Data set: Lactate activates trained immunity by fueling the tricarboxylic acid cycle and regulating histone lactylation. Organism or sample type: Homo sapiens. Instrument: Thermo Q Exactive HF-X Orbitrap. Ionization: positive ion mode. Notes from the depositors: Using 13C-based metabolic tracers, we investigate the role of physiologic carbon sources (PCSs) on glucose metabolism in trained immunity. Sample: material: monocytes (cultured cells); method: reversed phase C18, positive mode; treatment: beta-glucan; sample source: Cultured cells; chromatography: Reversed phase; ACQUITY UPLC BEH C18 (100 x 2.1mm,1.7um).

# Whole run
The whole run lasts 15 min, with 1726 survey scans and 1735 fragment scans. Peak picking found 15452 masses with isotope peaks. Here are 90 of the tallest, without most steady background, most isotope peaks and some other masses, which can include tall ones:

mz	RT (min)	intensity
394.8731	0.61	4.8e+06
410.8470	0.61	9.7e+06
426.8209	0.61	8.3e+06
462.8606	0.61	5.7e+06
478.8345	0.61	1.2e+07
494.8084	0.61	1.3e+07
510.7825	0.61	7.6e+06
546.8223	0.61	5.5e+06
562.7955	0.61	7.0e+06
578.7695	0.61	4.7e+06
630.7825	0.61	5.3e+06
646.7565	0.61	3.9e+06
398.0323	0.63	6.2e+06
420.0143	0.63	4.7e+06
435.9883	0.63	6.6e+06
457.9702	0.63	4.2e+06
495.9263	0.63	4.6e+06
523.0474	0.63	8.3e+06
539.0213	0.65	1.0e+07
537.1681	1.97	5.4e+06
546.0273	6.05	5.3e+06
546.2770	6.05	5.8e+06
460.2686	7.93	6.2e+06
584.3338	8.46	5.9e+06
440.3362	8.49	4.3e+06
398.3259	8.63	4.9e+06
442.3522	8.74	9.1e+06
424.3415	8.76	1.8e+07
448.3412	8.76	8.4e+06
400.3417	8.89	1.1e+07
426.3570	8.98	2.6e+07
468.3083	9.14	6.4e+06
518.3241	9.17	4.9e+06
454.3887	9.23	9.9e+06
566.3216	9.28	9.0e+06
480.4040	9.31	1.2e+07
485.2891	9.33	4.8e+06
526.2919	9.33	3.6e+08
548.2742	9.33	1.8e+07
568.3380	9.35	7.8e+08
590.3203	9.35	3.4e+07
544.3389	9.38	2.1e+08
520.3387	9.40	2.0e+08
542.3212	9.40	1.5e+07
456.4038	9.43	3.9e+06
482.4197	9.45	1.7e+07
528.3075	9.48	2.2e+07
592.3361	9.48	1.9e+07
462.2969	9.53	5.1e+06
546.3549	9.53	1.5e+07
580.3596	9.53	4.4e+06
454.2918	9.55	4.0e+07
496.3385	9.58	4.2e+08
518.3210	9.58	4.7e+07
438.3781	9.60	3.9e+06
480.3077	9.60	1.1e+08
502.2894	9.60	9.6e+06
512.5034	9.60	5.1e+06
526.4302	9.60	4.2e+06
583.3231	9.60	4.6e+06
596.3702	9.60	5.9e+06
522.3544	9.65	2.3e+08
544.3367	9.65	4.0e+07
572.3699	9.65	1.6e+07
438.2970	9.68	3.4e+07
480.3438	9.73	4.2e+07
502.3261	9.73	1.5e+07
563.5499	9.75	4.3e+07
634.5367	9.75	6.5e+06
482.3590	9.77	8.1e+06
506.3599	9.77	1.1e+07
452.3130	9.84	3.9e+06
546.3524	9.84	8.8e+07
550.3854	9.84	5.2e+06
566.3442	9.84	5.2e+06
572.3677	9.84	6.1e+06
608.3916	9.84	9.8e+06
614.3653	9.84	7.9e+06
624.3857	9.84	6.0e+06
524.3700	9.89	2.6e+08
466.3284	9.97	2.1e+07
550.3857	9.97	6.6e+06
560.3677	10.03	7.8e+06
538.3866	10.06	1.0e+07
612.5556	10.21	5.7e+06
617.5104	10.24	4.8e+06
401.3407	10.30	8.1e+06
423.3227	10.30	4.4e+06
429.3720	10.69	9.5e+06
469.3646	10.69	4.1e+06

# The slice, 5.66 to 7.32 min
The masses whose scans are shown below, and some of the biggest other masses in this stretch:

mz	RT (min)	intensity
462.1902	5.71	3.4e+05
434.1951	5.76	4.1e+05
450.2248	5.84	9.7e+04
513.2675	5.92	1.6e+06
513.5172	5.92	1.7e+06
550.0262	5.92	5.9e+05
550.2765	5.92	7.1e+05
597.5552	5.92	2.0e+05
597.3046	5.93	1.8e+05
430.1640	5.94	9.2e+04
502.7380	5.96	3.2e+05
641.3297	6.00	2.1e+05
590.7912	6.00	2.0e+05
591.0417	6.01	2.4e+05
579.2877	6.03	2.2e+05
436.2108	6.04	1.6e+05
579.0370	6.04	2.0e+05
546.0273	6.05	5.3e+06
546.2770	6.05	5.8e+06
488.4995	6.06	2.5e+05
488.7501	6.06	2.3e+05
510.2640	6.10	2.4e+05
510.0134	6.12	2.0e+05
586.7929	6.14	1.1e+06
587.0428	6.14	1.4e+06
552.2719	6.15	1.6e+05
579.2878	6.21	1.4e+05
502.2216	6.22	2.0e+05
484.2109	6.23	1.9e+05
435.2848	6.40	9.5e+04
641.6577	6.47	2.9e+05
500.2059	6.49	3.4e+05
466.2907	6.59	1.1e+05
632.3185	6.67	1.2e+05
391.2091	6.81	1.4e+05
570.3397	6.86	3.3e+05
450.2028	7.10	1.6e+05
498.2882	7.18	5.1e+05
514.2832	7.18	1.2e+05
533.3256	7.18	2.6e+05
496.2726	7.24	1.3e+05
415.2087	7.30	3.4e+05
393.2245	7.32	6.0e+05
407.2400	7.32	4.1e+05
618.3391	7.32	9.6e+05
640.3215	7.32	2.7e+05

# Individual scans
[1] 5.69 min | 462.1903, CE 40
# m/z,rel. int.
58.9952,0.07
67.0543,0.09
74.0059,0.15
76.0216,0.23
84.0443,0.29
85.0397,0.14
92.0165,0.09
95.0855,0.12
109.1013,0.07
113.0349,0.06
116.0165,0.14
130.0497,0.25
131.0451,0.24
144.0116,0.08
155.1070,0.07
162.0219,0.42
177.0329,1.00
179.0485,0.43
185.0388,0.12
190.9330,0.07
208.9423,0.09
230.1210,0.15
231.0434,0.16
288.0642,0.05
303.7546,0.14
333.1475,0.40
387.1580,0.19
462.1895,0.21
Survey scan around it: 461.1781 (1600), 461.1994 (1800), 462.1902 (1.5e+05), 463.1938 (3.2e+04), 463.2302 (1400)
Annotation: Likely formula C19H31N3O8S ([M+H]+, ion C19H32N3O8S+).
Assigned peaks: m/z 462.1895 precursor; m/z 387.1580 C17H27N2O6S+ loss of C2H5NO2; m/z 333.1475 C14H25N2O5S+ loss of C5H7NO3; m/z 288.0642 C10H14N3O5S+ loss of C9H18O3; m/z 230.1210 C11H20NO2S+; m/z 162.0219 C5H8NO3S+; m/z 155.1070 C9H15O2+; m/z 144.0116 C5H6NO2S+; m/z 131.0451 C4H7N2O3+; m/z 130.0497 C5H8NO3+; m/z 116.0165 C4H6NOS+; m/z 113.0349 C4H5N2O2+; m/z 109.1013 C8H13+; m/z 95.0855 C7H11+; m/z 92.0165 C2H6NOS+; m/z 85.0397 C3H5N2O+; m/z 84.0443 C4H6NO+; m/z 76.0216 C2H6NS+; m/z 74.0059 C2H4NS+; m/z 67.0543 C5H7+; m/z 58.9952 C2H3S+

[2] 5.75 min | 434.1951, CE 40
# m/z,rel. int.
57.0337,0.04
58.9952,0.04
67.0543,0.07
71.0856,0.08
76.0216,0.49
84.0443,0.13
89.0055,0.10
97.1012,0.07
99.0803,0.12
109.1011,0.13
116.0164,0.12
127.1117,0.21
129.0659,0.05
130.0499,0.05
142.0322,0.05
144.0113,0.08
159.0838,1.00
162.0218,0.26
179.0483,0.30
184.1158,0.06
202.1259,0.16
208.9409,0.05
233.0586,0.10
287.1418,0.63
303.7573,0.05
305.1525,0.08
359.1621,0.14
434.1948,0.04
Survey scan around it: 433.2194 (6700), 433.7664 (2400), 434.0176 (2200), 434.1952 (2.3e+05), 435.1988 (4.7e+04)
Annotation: Likely formula C18H31N3O7S ([M+H]+, ion C18H32N3O7S+). Likely class: Carboxylic acids and derivatives.
Possible structures for C18H31N3O7S [M+H]+ (probability): 0.21 CCCCCC(=O)CCSCC(NC(=O)CCC(N)C(=O)O)C(=O)NCC(=O)O (in silico); 0.79 something else
Assigned peaks: m/z 434.1948 precursor; m/z 359.1621 C16H27N2O5S+ loss of C2H5NO2; m/z 305.1525 C13H25N2O4S+ loss of C5H7NO3; m/z 287.1418 C13H23N2O3S+ loss of C5H9NO4; m/z 233.0586 C8H13N2O4S+; m/z 202.1259 C10H20NOS+; m/z 184.1158 C10H18NS+; m/z 162.0218 C5H8NO3S+; m/z 159.0838 C8H15OS+; m/z 144.0113 C5H6NO2S+; m/z 142.0322 C6H8NOS+; m/z 130.0499 C5H8NO3+; m/z 129.0659 C5H9N2O2+; m/z 127.1117 C8H15O+; m/z 116.0164 C4H6NOS+; m/z 109.1011 C8H13+; m/z 99.0803 C6H11O+; m/z 97.1012 C7H13+; m/z 89.0055 C3H5OS+; m/z 84.0443 C4H6NO+; m/z 76.0216 C2H6NS+; m/z 71.0856 C5H11+; m/z 67.0543 C5H7+; m/z 58.9952 C2H3S+; m/z 57.0337 C3H5O+

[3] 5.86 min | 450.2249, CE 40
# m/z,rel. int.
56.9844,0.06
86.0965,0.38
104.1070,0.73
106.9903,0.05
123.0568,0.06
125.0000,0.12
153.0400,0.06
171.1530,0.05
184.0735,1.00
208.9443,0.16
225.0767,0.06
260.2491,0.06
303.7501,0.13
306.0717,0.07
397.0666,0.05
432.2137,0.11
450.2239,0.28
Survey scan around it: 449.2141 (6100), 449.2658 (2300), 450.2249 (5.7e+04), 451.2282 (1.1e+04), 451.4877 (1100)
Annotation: Formula C20H36NO8P ([M+H]+), rings plus double bonds: 4. No structure assigned.
Assigned peaks: m/z 450.2239 precursor; m/z 432.2137 C20H35NO7P+ loss of H2O; m/z 225.0767 C11H13O5+; m/z 125.0000 C2H6O4P+; m/z 104.1070 C5H14NO+; m/z 86.0965 C5H12N+

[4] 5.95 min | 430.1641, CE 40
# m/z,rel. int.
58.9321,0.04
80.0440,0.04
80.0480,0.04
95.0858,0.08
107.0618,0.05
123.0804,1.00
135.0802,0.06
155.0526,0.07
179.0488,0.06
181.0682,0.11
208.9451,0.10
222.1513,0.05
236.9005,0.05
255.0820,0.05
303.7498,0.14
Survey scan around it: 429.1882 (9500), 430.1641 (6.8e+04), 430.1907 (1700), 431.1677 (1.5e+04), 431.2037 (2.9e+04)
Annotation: Small ions: 135.0802 C9H11O+, 123.0804 C8H11O+, 95.0858 C7H11+.

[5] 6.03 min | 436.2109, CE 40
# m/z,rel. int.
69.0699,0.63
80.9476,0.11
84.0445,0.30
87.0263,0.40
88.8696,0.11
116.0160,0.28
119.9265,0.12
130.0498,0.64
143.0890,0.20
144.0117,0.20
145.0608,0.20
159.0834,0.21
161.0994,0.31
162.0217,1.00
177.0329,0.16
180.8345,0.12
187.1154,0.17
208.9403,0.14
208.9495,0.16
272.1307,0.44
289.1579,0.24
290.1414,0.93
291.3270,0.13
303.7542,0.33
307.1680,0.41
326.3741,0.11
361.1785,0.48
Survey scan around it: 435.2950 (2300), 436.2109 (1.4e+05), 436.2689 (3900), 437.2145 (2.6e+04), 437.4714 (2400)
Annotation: Likely formula C18H33N3O7S ([M+H]+, ion C18H34N3O7S+).
Assigned peaks: m/z 361.1785 C16H29N2O5S+ loss of C2H5NO2; m/z 307.1680 C13H27N2O4S+ loss of C5H7NO3; m/z 290.1414 C13H24NO4S+ loss of C5H10N2O3; m/z 289.1579 C13H25N2O3S+ loss of C5H9NO4; m/z 272.1307 C13H22NO3S+ loss of C5H12N2O4; m/z 208.9495 C3HN2O7S+; m/z 187.1154 C10H19OS+; m/z 162.0217 C5H8NO3S+; m/z 161.0994 C8H17OS+; m/z 159.0834 C8H15OS+; m/z 145.0608 C5H9N2O3+; m/z 144.0117 C5H6NO2S+; m/z 143.0890 C8H15S+; m/z 130.0498 C5H8NO3+; m/z 116.0160 C4H6NOS+; m/z 87.0263 C4H7S+; m/z 84.0445 C4H6NO+; m/z 69.0699 C5H9+

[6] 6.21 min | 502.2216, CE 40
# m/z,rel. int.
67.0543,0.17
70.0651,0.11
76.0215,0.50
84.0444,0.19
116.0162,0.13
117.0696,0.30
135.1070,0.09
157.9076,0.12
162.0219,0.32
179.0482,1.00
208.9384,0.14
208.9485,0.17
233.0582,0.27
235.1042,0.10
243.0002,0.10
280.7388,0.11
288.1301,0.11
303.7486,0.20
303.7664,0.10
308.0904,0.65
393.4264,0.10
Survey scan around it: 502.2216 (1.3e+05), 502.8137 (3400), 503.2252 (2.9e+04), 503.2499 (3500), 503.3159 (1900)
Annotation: Ion formula probably C22H36N3O8S+. Another ion of the same compound would help confirm this.
Assigned peaks: m/z 308.0904 C10H18N3O6S+ loss of C12H18O2; m/z 288.1301 C16H20N2OS+•; m/z 208.9384 C4HO8S+; m/z 162.0219 C5H8NO3S+; m/z 117.0696 C9H9+; m/z 116.0162 C4H6NOS+; m/z 84.0444 C4H6NO+; m/z 76.0215 C2H6NS+; m/z 70.0651 C4H8N+; m/z 67.0543 C5H7+

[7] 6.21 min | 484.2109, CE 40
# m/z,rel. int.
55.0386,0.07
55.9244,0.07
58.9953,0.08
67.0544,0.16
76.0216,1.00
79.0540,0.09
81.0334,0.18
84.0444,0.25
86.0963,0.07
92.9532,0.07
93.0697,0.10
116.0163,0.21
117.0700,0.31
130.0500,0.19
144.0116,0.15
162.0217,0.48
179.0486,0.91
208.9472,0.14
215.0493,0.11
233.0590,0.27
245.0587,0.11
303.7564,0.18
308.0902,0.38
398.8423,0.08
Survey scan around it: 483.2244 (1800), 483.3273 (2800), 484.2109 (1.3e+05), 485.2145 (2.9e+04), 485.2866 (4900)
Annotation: [M+H]+ of C22H33N3O7S; a weak lead is CCCCCC=CC=CC=CC(=O)NC(CCC(=O)NC(CS)C(=O)NCC(=O)O)C(=O)O or something close to it.
Possible structures for C22H33N3O7S [M+H]+ (probability): 0.31 CCCCCC=CC=CC=CC(=O)NC(CCC(=O)NC(CS)C(=O)NCC(=O)O)C(=O)O; 0.69 something else
Assigned peaks: m/z 308.0902 C10H18N3O6S+ loss of C12H16O; m/z 162.0217 C5H8NO3S+; m/z 144.0116 C5H6NO2S+; m/z 130.0500 C5H8NO3+; m/z 117.0700 C9H9+; m/z 116.0163 C4H6NOS+; m/z 93.0697 C7H9+; m/z 86.0963 C5H12N+; m/z 84.0444 C4H6NO+; m/z 81.0334 C5H5O+; m/z 79.0540 C6H7+; m/z 76.0216 C2H6NS+; m/z 67.0544 C5H7+; m/z 58.9953 C2H3S+

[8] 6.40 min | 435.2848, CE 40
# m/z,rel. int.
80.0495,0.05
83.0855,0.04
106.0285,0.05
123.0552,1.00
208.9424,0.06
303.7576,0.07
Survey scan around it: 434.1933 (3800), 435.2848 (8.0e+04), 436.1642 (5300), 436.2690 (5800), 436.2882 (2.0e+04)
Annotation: Ion formula probably C24H39N2O5+.
Assigned peaks: m/z 123.0552 C6H7N2O+; m/z 106.0285 C6H4NO+; m/z 83.0855 C6H11+; m/z 80.0495 C5H6N+

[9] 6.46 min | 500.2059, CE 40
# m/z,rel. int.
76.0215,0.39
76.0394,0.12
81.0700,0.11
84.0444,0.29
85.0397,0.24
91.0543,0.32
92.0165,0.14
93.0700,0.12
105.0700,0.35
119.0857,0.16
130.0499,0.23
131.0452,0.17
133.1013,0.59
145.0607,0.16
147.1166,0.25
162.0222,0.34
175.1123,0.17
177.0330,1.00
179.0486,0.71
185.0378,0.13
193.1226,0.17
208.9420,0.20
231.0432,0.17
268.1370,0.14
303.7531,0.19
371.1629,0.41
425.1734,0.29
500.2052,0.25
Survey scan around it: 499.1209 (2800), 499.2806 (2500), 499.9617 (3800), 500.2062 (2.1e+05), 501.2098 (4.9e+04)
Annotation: Ion formula probably C22H34N3O8S+. Likely class: Carboxylic acids and derivatives.
Possible structures for C22H33N3O8S [M+H]+ (probability): 0.11 CCCC=CC=CC=CC(CC(=O)O)SCC(NC(=O)CCC(N)C(=O)O)C(=O)NCC(=O)O (in silico); 0.89 something else
Assigned peaks: m/z 500.2052 precursor; m/z 425.1734 C20H29N2O6S+ loss of C2H5NO2; m/z 371.1629 C17H27N2O5S+ loss of C5H7NO3; m/z 268.1370 C14H22NO2S+; m/z 193.1226 C12H17O2+; m/z 175.1123 C12H15O+; m/z 162.0222 C5H8NO3S+; m/z 147.1166 C11H15+; m/z 145.0607 C5H9N2O3+; m/z 133.1013 C10H13+; m/z 131.0452 C4H7N2O3+; m/z 130.0499 C5H8NO3+; m/z 119.0857 C9H11+; m/z 105.0700 C8H9+; m/z 93.0700 C7H9+; m/z 92.0165 C2H6NOS+; m/z 91.0543 C7H7+; m/z 85.0397 C3H5N2O+; m/z 84.0444 C4H6NO+; m/z 81.0700 C6H9+; m/z 76.0394 C2H6NO2+; m/z 76.0215 C2H6NS+

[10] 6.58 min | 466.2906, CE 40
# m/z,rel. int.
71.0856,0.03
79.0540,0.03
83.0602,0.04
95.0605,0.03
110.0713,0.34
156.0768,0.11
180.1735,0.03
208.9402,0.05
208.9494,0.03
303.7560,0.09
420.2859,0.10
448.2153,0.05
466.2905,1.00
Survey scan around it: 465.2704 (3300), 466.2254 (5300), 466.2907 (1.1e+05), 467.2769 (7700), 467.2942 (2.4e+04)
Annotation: Candidate ion formulas, none certain: C24H40N3O6+, score 0.77. Top candidate: [M+H]+ of C24H39N3O6. Assuming C24H40N3O6+: peaks explained: 420.2859 C23H38N3O4+, 156.0768 C6H10N3O2+, 110.0713 C5H8N3+, 95.0605 C5H7N2+, 83.0602 C4H7N2+, 79.0540 C6H7+, 71.0856 C5H11+. Precursor loses CH2O2 to 420.2859.

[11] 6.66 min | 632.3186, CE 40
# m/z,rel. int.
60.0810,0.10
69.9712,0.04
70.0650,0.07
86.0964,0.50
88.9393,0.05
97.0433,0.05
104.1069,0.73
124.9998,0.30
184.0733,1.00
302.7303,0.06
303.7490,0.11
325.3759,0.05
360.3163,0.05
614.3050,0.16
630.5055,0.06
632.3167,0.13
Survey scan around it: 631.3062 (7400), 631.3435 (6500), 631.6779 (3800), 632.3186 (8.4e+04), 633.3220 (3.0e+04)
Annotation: Candidate ion formulas, none certain: C28H52NNaO11P+, score 0.14. Small ions: 104.1069 C5H14NO+, 86.0964 C5H12N+, 70.0650 C4H8N+, 60.0810 C3H10N+.

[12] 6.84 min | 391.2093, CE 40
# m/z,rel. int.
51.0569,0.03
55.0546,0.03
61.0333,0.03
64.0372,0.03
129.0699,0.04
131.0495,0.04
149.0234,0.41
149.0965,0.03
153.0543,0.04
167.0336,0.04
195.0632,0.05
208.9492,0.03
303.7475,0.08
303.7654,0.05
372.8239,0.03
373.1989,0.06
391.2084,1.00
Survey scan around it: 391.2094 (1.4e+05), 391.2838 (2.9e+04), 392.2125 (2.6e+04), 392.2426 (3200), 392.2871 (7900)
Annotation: Ion formula probably C20H32NaO6+.
Assigned peaks: m/z 391.2084 precursor; m/z 373.1989 C20H30NaO5+ loss of H2O; m/z 195.0632 C8H12NaO4+ loss of C12H20O2; m/z 167.0336 C8H7O4+; m/z 153.0543 C8H9O3+; m/z 149.0965 C10H13O+; m/z 149.0234 C8H5O3+; m/z 131.0495 C9H7O+; m/z 129.0699 C10H9+; m/z 55.0546 C4H7+

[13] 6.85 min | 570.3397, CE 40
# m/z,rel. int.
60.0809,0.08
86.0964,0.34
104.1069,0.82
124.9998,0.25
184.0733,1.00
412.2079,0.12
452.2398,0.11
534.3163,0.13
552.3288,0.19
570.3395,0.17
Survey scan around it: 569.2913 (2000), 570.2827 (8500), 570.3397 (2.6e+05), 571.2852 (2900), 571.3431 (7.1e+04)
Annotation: A weak lead: LPC 18:1;O3, C26H52NO10P, [M+H]+.
Assigned peaks: m/z 570.3395 precursor; m/z 552.3288 C26H51NO9P+ loss of H2O; m/z 452.2398 C20H39NO8P+ loss of C6H14O2; m/z 412.2079 C17H35NO8P+ loss of C9H18O2; m/z 124.9998 C2H6O4P+; m/z 104.1069 C5H14NO+; m/z 86.0964 C5H12N+; m/z 60.0809 C3H10N+

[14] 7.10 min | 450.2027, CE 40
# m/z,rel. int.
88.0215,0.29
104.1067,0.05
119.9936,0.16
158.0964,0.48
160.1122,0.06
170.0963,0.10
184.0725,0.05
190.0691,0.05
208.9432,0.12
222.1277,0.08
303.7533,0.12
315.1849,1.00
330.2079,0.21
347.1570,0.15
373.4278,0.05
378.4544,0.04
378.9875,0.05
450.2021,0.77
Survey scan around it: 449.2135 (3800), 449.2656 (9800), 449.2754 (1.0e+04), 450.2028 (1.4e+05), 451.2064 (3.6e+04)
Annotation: Candidate ion formulas, none certain: C26H32N3S2+, score 0.66; C20H33N3NaO5S+, score 0.27. Assuming C26H32N3S2+: fragment formulas: 347.1570 C22H23N2S+, 315.1849 C22H23N2+, 222.1277 C16H16N+, 190.0691 C11H12NS+, 170.0963 C12H12N+, 160.1122 C11H14N+, 158.0964 C11H12N+, 119.9936 C3H6NS2+, 88.0215 C3H6NS+.

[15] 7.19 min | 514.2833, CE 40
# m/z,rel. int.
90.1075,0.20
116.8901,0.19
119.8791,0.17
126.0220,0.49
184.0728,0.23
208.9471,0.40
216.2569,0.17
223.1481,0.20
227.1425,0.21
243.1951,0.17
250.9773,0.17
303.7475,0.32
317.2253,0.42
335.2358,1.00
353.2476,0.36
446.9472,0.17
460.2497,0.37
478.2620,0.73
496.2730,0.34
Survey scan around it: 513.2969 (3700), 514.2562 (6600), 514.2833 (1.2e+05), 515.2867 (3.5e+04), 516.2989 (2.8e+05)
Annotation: The ion is C26H44NO7S+. Likely class: Steroids and steroid derivatives.
Possible structures for C26H43NO7S [M+H]+ (probability): 0.39 7-oxo-taurodeoxycholate, CC(CCC(=O)NCCS(=O)(=O)O)C1CCC2C3C(=O)CC4CC(O)CCC4(C)C3CC(O)C12C; 0.04 CC(CCC(=O)NCCS(=O)(=O)O)C1CCC2C3C(=CC(O)C12C)C1(C)CCC(O)CC1CC3O; 0.57 something else
Assigned peaks: m/z 496.2730 C26H42NO6S+ loss of H2O; m/z 478.2620 C26H40NO5S+ loss of 2 H2O; m/z 460.2497 C26H38NO4S+ loss of 3 H2O; m/z 353.2476 C24H33O2+; m/z 335.2358 C24H31O+; m/z 317.2253 C24H29+; m/z 243.1951 C14H27O3+; m/z 227.1425 C16H19O+; m/z 223.1481 C17H19+; m/z 126.0220 C2H8NO3S+

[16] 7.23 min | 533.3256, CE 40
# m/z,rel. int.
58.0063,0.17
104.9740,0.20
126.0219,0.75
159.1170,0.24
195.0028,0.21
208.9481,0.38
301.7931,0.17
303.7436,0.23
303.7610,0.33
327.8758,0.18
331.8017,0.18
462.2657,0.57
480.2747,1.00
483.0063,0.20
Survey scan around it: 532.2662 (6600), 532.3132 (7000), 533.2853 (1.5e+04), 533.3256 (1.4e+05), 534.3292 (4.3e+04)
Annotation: Ion formula probably C26H49N2O7S+.

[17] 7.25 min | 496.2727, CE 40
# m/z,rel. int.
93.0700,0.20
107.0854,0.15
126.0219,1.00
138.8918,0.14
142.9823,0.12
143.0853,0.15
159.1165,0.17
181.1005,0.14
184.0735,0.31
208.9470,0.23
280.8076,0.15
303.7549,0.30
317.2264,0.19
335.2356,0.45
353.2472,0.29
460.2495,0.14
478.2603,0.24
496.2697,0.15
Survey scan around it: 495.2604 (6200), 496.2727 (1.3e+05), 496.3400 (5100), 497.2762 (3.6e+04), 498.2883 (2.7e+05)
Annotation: Level 4: C26H42NO6S+.
Assigned peaks: m/z 496.2697 precursor; m/z 478.2603 C26H40NO5S+ loss of H2O; m/z 460.2495 C26H38NO4S+ loss of 2 H2O; m/z 353.2472 C24H33O2+; m/z 335.2356 C24H31O+; m/z 317.2264 C24H29+; m/z 181.1005 C14H13+; m/z 159.1165 C12H15+; m/z 143.0853 C11H11+; m/z 126.0219 C2H8NO3S+; m/z 107.0854 C8H11+; m/z 93.0700 C7H9+

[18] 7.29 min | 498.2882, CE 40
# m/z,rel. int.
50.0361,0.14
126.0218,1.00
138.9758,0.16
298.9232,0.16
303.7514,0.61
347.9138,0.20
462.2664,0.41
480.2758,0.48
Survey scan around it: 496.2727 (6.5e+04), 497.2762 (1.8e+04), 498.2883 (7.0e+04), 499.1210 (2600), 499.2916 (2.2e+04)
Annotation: [M+H-H2O]+ of C26H45NO7S; a weak lead is Taurocholic acid, CC(CCC(=O)NCCS(=O)(=O)O)C1CCC2C3C(O)CC4CC(O)CCC4(C)C3CC(O)C12C or something close to it.
Assigned peaks: m/z 480.2758 C26H42NO5S+ loss of H2O; m/z 462.2664 C26H40NO4S+ loss of 2 H2O; m/z 126.0218 C2H8NO3S+

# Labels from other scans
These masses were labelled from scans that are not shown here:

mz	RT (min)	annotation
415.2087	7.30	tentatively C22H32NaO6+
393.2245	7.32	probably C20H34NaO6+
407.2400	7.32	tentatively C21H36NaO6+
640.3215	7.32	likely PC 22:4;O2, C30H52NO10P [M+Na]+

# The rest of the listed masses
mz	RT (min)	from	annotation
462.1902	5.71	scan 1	probably C19H31N3O8S [M+H]+
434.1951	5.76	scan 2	probably C18H31N3O7S [M+H]+
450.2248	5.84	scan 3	probably C20H36NO8P [M+H]+
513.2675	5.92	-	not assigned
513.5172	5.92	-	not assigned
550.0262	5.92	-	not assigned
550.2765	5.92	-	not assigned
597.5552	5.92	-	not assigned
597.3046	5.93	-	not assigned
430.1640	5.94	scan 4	not assigned
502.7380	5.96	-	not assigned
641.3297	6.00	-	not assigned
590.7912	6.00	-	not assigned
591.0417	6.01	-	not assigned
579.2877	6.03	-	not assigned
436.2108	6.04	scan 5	probably C18H33N3O7S [M+H]+
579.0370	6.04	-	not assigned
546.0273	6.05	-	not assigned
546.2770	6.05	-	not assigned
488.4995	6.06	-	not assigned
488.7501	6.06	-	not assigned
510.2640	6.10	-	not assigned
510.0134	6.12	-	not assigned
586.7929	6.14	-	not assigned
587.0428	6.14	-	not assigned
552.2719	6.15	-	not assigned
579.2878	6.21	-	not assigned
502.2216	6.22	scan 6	tentatively C22H36N3O8S+
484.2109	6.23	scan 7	tentatively CCCCCC=CC=CC=CC(=O)NC(CCC(=O)NC(CS)C(=O)NCC(=O)O)C(=O)O or an isomer, C22H33N3O7S [M+H]+
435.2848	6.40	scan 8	tentatively C24H39N2O5+
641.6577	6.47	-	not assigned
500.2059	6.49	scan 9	tentatively C22H34N3O8S+
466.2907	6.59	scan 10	not assigned
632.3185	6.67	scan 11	not assigned
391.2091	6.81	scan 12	tentatively C20H32NaO6+
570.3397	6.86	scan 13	tentatively LPC 18:1;O3, C26H52NO10P [M+H]+
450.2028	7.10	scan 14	not assigned
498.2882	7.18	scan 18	tentatively Taurocholic acid or an isomer, C26H45NO7S [M+H-H2O]+
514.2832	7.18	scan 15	C26H44NO7S+
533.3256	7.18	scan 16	tentatively C26H49N2O7S+
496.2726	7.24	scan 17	C26H42NO6S+
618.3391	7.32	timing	probably [M+H]+ of the molecule that gives 640.3215 (likely PC 22:4;O2)

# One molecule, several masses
- At 7.32 min, 2 masses probably come from one molecule, likely PC 22:4;O2 (C30H52NO10P): 640.3215 [M+Na]+ and 618.3391 [M+H]+.